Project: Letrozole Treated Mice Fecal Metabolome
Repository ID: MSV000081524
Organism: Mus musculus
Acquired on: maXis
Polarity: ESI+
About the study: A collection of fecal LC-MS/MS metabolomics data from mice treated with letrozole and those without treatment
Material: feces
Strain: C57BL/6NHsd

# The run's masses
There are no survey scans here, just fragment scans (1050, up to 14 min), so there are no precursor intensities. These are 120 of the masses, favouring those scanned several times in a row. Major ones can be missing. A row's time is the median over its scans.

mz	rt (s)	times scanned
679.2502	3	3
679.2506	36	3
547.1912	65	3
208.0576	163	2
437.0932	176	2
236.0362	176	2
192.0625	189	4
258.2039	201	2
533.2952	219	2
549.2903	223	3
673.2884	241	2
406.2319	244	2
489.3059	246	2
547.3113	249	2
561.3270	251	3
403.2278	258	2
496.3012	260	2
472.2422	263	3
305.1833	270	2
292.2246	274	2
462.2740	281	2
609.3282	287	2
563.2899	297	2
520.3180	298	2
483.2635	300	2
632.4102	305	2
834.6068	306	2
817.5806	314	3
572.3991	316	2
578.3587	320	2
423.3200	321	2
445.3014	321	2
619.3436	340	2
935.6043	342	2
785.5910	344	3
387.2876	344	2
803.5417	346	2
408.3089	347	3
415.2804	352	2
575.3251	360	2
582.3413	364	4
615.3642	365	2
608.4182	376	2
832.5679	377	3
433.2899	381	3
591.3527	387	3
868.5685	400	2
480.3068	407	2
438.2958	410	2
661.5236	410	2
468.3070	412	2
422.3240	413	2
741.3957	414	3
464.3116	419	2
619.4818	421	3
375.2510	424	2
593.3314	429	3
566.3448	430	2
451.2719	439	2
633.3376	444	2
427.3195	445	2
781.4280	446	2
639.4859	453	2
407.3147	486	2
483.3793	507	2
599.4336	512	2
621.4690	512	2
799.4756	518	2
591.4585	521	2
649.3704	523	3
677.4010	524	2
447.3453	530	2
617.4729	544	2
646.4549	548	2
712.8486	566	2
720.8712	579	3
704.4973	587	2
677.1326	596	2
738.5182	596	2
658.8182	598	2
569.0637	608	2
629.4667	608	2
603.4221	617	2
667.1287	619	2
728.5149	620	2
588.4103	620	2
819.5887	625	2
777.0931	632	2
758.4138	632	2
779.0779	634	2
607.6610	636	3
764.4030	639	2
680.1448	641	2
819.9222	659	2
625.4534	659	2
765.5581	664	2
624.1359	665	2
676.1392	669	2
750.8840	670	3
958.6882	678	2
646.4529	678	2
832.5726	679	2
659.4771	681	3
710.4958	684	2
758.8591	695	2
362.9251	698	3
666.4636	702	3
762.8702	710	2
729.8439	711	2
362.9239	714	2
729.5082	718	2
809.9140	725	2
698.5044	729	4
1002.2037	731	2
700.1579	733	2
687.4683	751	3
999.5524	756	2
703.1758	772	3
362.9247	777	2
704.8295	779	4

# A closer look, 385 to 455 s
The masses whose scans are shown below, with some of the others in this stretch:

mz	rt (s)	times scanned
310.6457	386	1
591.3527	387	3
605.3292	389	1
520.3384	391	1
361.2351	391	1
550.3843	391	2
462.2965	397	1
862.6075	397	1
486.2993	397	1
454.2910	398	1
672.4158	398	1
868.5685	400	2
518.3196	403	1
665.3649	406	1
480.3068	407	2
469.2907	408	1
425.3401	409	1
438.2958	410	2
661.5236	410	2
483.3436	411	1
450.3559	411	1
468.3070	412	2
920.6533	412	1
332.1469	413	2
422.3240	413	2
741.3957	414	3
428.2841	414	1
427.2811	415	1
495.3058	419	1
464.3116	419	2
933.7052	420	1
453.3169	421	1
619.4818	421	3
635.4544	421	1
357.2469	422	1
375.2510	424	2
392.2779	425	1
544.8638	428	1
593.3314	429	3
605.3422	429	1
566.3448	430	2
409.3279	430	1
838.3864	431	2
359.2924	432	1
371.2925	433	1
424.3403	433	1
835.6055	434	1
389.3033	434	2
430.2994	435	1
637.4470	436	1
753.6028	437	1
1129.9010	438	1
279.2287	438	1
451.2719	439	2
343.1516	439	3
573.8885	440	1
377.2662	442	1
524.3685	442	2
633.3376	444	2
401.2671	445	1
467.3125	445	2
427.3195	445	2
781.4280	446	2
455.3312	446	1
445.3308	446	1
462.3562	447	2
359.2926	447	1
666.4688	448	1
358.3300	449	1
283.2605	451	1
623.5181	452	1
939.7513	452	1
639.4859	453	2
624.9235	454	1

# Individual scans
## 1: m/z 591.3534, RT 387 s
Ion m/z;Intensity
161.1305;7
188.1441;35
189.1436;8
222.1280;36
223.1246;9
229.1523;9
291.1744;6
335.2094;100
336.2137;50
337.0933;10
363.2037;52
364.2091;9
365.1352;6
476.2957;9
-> Best ion formula, uncertain: C34H47N4O5+. Confidence 0.63.
Annotated peaks:
161.1305 = C12H17+
229.1523 = C11H21N2O3+
335.2094 = C22H27N2O+
363.2037 = C23H27N2O2+
365.1352 = C22H21O5+

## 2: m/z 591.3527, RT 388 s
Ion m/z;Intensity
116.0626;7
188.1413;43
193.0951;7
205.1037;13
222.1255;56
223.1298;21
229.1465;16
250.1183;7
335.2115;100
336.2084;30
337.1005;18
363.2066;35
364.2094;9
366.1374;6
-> Best ion formula, uncertain: C34H47N4O5+.

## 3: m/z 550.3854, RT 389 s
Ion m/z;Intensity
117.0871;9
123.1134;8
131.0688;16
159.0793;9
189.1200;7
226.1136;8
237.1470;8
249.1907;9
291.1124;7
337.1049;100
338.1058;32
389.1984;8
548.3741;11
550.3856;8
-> Best ion formula, uncertain: C28H57NO7P+. Much of the strong signal is not assigned to this ion.

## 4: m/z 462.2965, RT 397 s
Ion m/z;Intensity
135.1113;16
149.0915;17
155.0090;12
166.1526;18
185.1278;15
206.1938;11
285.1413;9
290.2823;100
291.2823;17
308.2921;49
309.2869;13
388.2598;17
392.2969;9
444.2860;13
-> Tentatively the lipid LPE O-18:3 (C23H44NO6P, [M+H]+). This scan alone may not settle the call. Confidence 0.57.
Annotated peaks:
155.0090 = C3H8O5P+
285.1413 = C11H26O6P+
290.2823 = C20H36N+
308.2921 = C20H38NO+

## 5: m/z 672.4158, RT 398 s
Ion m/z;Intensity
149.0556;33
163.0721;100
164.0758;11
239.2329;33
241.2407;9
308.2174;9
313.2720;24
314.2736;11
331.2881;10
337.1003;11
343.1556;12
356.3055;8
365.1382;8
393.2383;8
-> No annotation.

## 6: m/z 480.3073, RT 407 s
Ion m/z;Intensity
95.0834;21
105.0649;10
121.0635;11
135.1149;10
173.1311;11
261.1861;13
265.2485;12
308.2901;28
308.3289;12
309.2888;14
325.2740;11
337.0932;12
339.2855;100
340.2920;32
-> Level 3: LPE 18:1 | C23H46NO7P | [M+H]+. Double-bond position and branching are not determined.
Annotated peaks:
95.0834 = C7H11+
121.0635 = C8H9O+
135.1149 = C10H15+
173.1311 = C13H17+
265.2485 = C18H33O+
308.2901 = C20H38NO+
308.3289 = C21H42N+
339.2855 = C21H39O3+

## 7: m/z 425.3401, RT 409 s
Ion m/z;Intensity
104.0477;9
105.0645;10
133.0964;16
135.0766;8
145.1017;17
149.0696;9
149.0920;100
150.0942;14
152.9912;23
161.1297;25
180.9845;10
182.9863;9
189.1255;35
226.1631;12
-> Best ion formula, uncertain: C29H45O2+. Much of the strong signal is not assigned to this ion.

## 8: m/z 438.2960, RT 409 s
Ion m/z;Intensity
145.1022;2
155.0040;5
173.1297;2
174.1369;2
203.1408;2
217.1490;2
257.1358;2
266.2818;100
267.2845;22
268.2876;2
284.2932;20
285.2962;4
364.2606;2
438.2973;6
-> Likely formula C21H44NO6P ([M+H]+, ion C21H45NO6P+). Confidence 0.94. Class: Glycerophospholipids.
Annotated peaks:
266.2818 = C18H36N+
284.2932 = C18H38NO+
438.2973 = C21H45NO6P+ (precursor)

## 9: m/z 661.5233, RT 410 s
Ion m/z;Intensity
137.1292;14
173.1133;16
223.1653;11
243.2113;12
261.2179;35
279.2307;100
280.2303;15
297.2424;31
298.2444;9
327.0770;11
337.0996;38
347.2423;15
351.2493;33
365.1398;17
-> Not annotated.

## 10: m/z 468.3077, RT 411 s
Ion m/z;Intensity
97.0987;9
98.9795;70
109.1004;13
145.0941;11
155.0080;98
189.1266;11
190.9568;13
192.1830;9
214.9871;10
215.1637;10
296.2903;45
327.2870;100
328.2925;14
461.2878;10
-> [M+H]+ of LPE 17:0, C22H46NO7P (rule-based lipid annotation).
Annotated peaks:
109.1004 = C8H13+
155.0080 = C3H8O5P+
189.1266 = C13H17O+
296.2903 = C19H38NO+
327.2870 = C20H39O3+

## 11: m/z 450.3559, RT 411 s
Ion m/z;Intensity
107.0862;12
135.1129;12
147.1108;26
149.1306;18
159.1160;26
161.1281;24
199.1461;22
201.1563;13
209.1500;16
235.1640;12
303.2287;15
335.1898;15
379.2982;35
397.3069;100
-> Best ion formula, uncertain: C27H48NO4+.

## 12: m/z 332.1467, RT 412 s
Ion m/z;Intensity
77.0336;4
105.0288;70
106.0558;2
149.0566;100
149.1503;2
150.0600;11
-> Best ion formula, uncertain: C18H22NO5+. Another ion of the same compound would help confirm this. Much of the strong signal is not assigned to this ion.

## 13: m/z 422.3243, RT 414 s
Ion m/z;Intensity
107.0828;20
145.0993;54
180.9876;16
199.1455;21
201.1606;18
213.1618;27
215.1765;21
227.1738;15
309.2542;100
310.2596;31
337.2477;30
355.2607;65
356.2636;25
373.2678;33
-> [M+NH4]+ of C25H40O4; probably methyl (3alpha)-3-hydroxy-12-oxocholan-24-oate, COC(=O)CCC(C)C1CCC2C3CCC4CC(O)CCC4(C)C3CC(=O)C12C or a near isomer. Confidence 0.86. Class: Steroids and steroid derivatives.
Annotated peaks:
145.0993 = C11H13+
199.1455 = C15H19+
201.1606 = C15H21+
213.1618 = C16H21+
215.1765 = C16H23+
309.2542 = C23H33+
337.2477 = C24H33O+
355.2607 = C24H35O2+
373.2678 = C24H37O3+
Candidates for C25H40O4 [M+NH4]+, with the chance of each:
0.34 methyl (3alpha)-3-hydroxy-12-oxocholan-24-oate, COC(=O)CCC(C)C1CCC2C3CCC4CC(O)CCC4(C)C3CC(=O)C12C
0.09 COC1CCC2(C)C(CCC3C2CC(=O)C2(C)C(C(C)CCC(=O)O)CCC32)C1
0.03 COC(=O)CCC(C)C1CCC2C3CCC4CCCCC4(C)C3C(O)C(=O)C12C
0.54 none of these

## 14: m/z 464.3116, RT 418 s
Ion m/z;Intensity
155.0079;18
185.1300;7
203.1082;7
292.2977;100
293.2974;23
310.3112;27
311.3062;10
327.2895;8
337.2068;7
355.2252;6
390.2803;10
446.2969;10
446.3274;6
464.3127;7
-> Likely the lipid LPE O-18:2 (C23H46NO6P, [M+H]+). Confidence 0.74.
Annotated peaks:
155.0079 = C3H8O5P+
185.1300 = C14H17+
292.2977 = C20H38N+
446.2969 = C23H45NO5P+ (loss of H2O)
464.3127 = C23H47NO6P+ (precursor)

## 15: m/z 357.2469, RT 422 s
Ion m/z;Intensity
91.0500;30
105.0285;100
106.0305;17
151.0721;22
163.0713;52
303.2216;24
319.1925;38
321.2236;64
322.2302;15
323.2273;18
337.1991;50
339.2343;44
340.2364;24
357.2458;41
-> Precursor loses H2O to 339.2343, 2 H2O to 321.2236.

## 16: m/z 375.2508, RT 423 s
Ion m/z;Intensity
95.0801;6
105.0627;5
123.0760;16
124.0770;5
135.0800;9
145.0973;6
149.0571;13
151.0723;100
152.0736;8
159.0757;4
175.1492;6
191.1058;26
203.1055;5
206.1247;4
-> Likely formula C23H34O4 ([M+H]+, ion C23H35O4+). Much of the strong signal is not assigned to this ion.

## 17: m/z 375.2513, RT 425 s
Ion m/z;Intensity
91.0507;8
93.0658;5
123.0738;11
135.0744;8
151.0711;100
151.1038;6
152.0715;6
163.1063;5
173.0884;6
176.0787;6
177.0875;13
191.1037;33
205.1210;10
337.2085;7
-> Best ion formula, uncertain: C23H35O4+. Much of the strong signal is not assigned to this ion.

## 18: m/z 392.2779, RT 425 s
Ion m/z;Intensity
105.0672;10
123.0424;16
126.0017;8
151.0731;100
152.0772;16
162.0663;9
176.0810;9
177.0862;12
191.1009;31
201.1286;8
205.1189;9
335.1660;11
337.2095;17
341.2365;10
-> Elutes with scan 16, and together they fit one molecule, C23H34O4, as [M+H]+ there and [M+NH4]+ here. The ion is then C23H38NO4+.
Annotated peaks:
123.0424 = C7H7O2+
151.0731 = C9H11O2+
205.1189 = C13H17O2+

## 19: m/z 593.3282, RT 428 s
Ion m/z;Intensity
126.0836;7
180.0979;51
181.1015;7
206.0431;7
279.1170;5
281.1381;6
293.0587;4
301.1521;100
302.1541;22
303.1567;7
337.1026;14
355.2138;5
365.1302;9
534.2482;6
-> Likely formula C33H44N4O6 ([M+H]+, ion C33H45N4O6+). Confidence 0.92. Class: Tetrapyrroles and derivatives. This scan alone may not settle the call.
Annotated peaks:
206.0431 = C10H8NO4+
301.1521 = C17H21N2O3+
337.1026 = C20H17O5+
355.2138 = C25H27N2+
Candidates for C33H44N4O6 [M+H]+, with the chance of each:
0.41 Urobilinogen, CCC1=C(C)C(Cc2[nH]c(Cc3[nH]c(CC4NC(=O)C(C)=C4CC)c(C)c3CCC(=O)O)c(CCC(=O)O)c2C)NC1=O
0.59 none of these

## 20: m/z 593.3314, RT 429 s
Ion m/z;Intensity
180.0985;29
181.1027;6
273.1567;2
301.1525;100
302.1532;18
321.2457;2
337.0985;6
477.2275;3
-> Likely formula C33H44N4O6 ([M+H]+, ion C33H45N4O6+). Confidence 0.98. Class: Tetrapyrroles and derivatives.
Annotated peaks:
301.1525 = C17H21N2O3+
Candidates for C33H44N4O6 [M+H]+, with the chance of each:
0.45 Urobilinogen, CCC1=C(C)C(Cc2[nH]c(Cc3[nH]c(CC4NC(=O)C(C)=C4CC)c(C)c3CCC(=O)O)c(CCC(=O)O)c2C)NC1=O
0.55 none of these

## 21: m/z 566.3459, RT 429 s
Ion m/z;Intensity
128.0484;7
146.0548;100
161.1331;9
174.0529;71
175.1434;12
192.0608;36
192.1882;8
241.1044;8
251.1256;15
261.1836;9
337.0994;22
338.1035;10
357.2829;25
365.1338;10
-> Best ion formula, uncertain: C34H48NO6+. Confidence 0.53.
Annotated peaks:
128.0484 = C9H6N+
174.0529 = C10H8NO2+
241.1044 = C12H17O5+
251.1256 = C14H19O4+
261.1836 = C17H25O2+
365.1338 = C22H21O5+

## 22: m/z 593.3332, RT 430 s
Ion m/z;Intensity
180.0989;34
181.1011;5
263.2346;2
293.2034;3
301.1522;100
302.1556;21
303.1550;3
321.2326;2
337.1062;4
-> Likely formula C33H44N4O6 ([M+H]+, ion C33H45N4O6+). Confidence 0.98. Class: Tetrapyrroles and derivatives.
Annotated peaks:
301.1522 = C17H21N2O3+
Candidates for C33H44N4O6 [M+H]+, with the chance of each:
0.45 Urobilinogen, CCC1=C(C)C(Cc2[nH]c(Cc3[nH]c(CC4NC(=O)C(C)=C4CC)c(C)c3CCC(=O)O)c(CCC(=O)O)c2C)NC1=O
0.55 none of these

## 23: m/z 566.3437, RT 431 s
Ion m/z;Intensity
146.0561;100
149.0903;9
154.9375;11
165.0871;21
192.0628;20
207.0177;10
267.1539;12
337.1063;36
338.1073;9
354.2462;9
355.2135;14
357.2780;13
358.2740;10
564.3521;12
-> Fragments with one fitting formula: 149.0903 C5H13N2O3+.

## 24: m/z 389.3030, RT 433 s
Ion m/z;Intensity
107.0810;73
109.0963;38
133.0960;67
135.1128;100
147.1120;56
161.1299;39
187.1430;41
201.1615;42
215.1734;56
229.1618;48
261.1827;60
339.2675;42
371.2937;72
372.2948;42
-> Ion formula C25H41O3+; adduct and structure open. This scan alone may not settle the call. Much of the strong signal is not assigned to this ion.

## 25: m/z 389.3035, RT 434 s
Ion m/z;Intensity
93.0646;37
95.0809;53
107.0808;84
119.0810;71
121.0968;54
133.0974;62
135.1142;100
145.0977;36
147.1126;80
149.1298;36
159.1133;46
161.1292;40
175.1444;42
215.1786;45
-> Ion formula C25H41O3+; adduct and structure open. This scan alone may not settle the call. Much of the strong signal is not assigned to this ion.

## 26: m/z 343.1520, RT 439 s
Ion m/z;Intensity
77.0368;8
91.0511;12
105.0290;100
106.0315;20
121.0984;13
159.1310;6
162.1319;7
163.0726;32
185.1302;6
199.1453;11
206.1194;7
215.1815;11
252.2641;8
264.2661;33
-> Ion formula C20H23O5+; adduct and structure open. Much of the strong signal is not assigned to this ion.

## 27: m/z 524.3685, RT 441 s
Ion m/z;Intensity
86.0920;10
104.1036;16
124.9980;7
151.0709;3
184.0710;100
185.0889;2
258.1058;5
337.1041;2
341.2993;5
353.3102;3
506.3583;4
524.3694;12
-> Ion formula C26H55NO7P+; adduct and structure open. Confidence 0.98. Class: Glycerophospholipids. This scan alone may not settle the call.
Annotated peaks:
124.9980 = C2H6O4P+
184.0710 = C5H15NO4P+
258.1058 = C8H21NO6P+
341.2993 = C21H41O3+
524.3694 = C26H55NO7P+ (precursor)

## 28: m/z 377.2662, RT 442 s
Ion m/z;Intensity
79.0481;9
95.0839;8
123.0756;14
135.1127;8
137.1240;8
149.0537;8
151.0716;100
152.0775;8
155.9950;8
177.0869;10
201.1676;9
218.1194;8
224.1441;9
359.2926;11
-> Fragments with one fitting formula: 95.0839 C7H11+.

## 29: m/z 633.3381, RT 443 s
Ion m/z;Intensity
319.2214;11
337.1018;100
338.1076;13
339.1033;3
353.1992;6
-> Best ion formula, uncertain: C36H50NaO8+. Confidence 0.67.

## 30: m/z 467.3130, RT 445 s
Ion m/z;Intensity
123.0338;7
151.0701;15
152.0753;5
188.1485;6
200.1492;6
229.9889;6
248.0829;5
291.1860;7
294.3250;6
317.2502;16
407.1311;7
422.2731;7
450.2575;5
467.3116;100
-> Best ion formula, uncertain: C28H44NaO4+. Another ion of the same compound would help confirm this.

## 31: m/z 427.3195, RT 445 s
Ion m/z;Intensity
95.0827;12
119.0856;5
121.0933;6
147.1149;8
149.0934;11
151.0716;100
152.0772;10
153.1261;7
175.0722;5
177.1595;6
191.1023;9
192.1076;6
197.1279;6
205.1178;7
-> Best ion formula, uncertain: C28H43O3+. Much of the strong signal is not assigned to this ion.

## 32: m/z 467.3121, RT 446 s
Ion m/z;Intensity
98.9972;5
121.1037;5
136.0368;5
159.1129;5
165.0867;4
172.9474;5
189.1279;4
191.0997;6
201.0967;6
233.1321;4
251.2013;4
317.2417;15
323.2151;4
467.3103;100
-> Best ion formula, uncertain: C28H44NaO4+. Another ion of the same compound would help confirm this.

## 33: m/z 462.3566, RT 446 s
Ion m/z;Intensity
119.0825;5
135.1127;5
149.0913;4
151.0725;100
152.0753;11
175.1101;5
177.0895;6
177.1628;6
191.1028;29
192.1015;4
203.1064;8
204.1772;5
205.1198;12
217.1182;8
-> Ion formula C28H48NO4+; adduct and structure open. This scan alone may not settle the call. Much of the strong signal is not assigned to this ion.

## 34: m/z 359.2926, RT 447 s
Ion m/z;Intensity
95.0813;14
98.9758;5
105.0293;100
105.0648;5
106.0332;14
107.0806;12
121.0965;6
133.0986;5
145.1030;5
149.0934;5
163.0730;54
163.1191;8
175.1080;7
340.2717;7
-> Best ion formula, uncertain: C24H39O2+. Much of the strong signal is not assigned to this ion.

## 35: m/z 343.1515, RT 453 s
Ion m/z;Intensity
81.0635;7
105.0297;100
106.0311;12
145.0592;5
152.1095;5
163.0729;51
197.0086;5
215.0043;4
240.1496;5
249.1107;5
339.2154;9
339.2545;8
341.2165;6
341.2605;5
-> Ion formula C20H23O5+; adduct and structure open. Much of the strong signal is not assigned to this ion.

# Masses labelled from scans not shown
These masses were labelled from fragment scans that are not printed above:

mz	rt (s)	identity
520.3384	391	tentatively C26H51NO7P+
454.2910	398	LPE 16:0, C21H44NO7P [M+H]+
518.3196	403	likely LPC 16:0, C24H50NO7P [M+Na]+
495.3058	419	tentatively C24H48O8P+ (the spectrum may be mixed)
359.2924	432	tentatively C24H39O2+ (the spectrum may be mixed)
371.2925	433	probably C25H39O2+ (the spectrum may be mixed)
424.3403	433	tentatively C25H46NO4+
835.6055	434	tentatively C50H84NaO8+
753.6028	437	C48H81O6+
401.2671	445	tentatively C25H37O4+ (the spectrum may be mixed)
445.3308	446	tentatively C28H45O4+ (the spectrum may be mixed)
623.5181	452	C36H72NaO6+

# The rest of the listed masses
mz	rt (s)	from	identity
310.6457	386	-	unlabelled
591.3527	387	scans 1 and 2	tentatively C34H47N4O5+
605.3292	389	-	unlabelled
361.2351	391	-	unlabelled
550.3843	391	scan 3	tentatively C28H57NO7P+ (the spectrum may be mixed)
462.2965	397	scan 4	tentatively LPE O-18:3, C23H44NO6P [M+H]+
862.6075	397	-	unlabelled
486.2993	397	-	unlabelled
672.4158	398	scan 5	unlabelled
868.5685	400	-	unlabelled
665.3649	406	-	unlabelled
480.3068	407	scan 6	LPE 18:1, C23H46NO7P [M+H]+
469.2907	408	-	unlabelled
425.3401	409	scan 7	tentatively C29H45O2+ (the spectrum may be mixed)
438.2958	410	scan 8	probably C21H44NO6P [M+H]+
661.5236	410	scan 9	unlabelled
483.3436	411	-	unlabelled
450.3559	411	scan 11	tentatively C27H48NO4+
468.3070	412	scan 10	LPE 17:0, C22H46NO7P [M+H]+
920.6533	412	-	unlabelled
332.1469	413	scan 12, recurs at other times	tentatively C18H22NO5+ (the spectrum may be mixed) (perhaps background, or a peak's tail)
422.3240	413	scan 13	likely methyl (3alpha)-3-hydroxy-12-oxocholan-24-oate or an isomer, C25H40O4 [M+NH4]+
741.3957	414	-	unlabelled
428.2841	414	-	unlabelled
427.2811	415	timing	probably [M+Na]+ of the molecule that gives 422.3240 (C25H40O4)
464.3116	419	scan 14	likely LPE O-18:2, C23H46NO6P [M+H]+
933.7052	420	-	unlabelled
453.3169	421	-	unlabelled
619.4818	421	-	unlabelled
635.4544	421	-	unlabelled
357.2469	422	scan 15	unlabelled
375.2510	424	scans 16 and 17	probably C23H34O4 [M+H]+ (the spectrum may be mixed)
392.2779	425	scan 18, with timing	probably [M+NH4]+ of the molecule that gives 375.2510 (C23H34O4)
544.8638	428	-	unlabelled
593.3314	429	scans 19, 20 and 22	probably C33H44N4O6 [M+H]+
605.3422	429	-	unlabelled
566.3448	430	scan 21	tentatively C34H48NO6+
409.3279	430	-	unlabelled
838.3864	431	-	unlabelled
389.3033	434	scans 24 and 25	probably C25H41O3+ (the spectrum may be mixed)
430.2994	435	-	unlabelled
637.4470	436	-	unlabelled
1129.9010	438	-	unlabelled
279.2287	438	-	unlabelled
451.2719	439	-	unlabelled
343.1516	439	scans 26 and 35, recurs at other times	probably C20H23O5+ (the spectrum may be mixed) (perhaps background, or a peak's tail)
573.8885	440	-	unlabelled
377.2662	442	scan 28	unlabelled
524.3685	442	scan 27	probably C26H55NO7P+
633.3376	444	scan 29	tentatively C36H50NaO8+
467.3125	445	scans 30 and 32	tentatively C28H44NaO4+
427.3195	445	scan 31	tentatively C28H43O3+ (the spectrum may be mixed)
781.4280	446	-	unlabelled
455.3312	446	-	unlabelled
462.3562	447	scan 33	probably C28H48NO4+ (the spectrum may be mixed)
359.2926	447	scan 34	tentatively C24H39O2+ (the spectrum may be mixed)
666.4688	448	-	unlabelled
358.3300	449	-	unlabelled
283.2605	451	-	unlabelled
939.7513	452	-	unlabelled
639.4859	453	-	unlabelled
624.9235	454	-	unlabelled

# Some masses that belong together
- At 413 s, 2 masses probably come from one molecule, likely methyl (3alpha)-3-hydroxy-12-oxocholan-24-oate or an isomer (C25H40O4): 422.3240 [M+NH4]+ and 427.2811 [M+Na]+.
- At 424 s, 2 masses probably come from one molecule, C23H34O4: 375.2510 [M+H]+ and 392.2779 [M+NH4]+.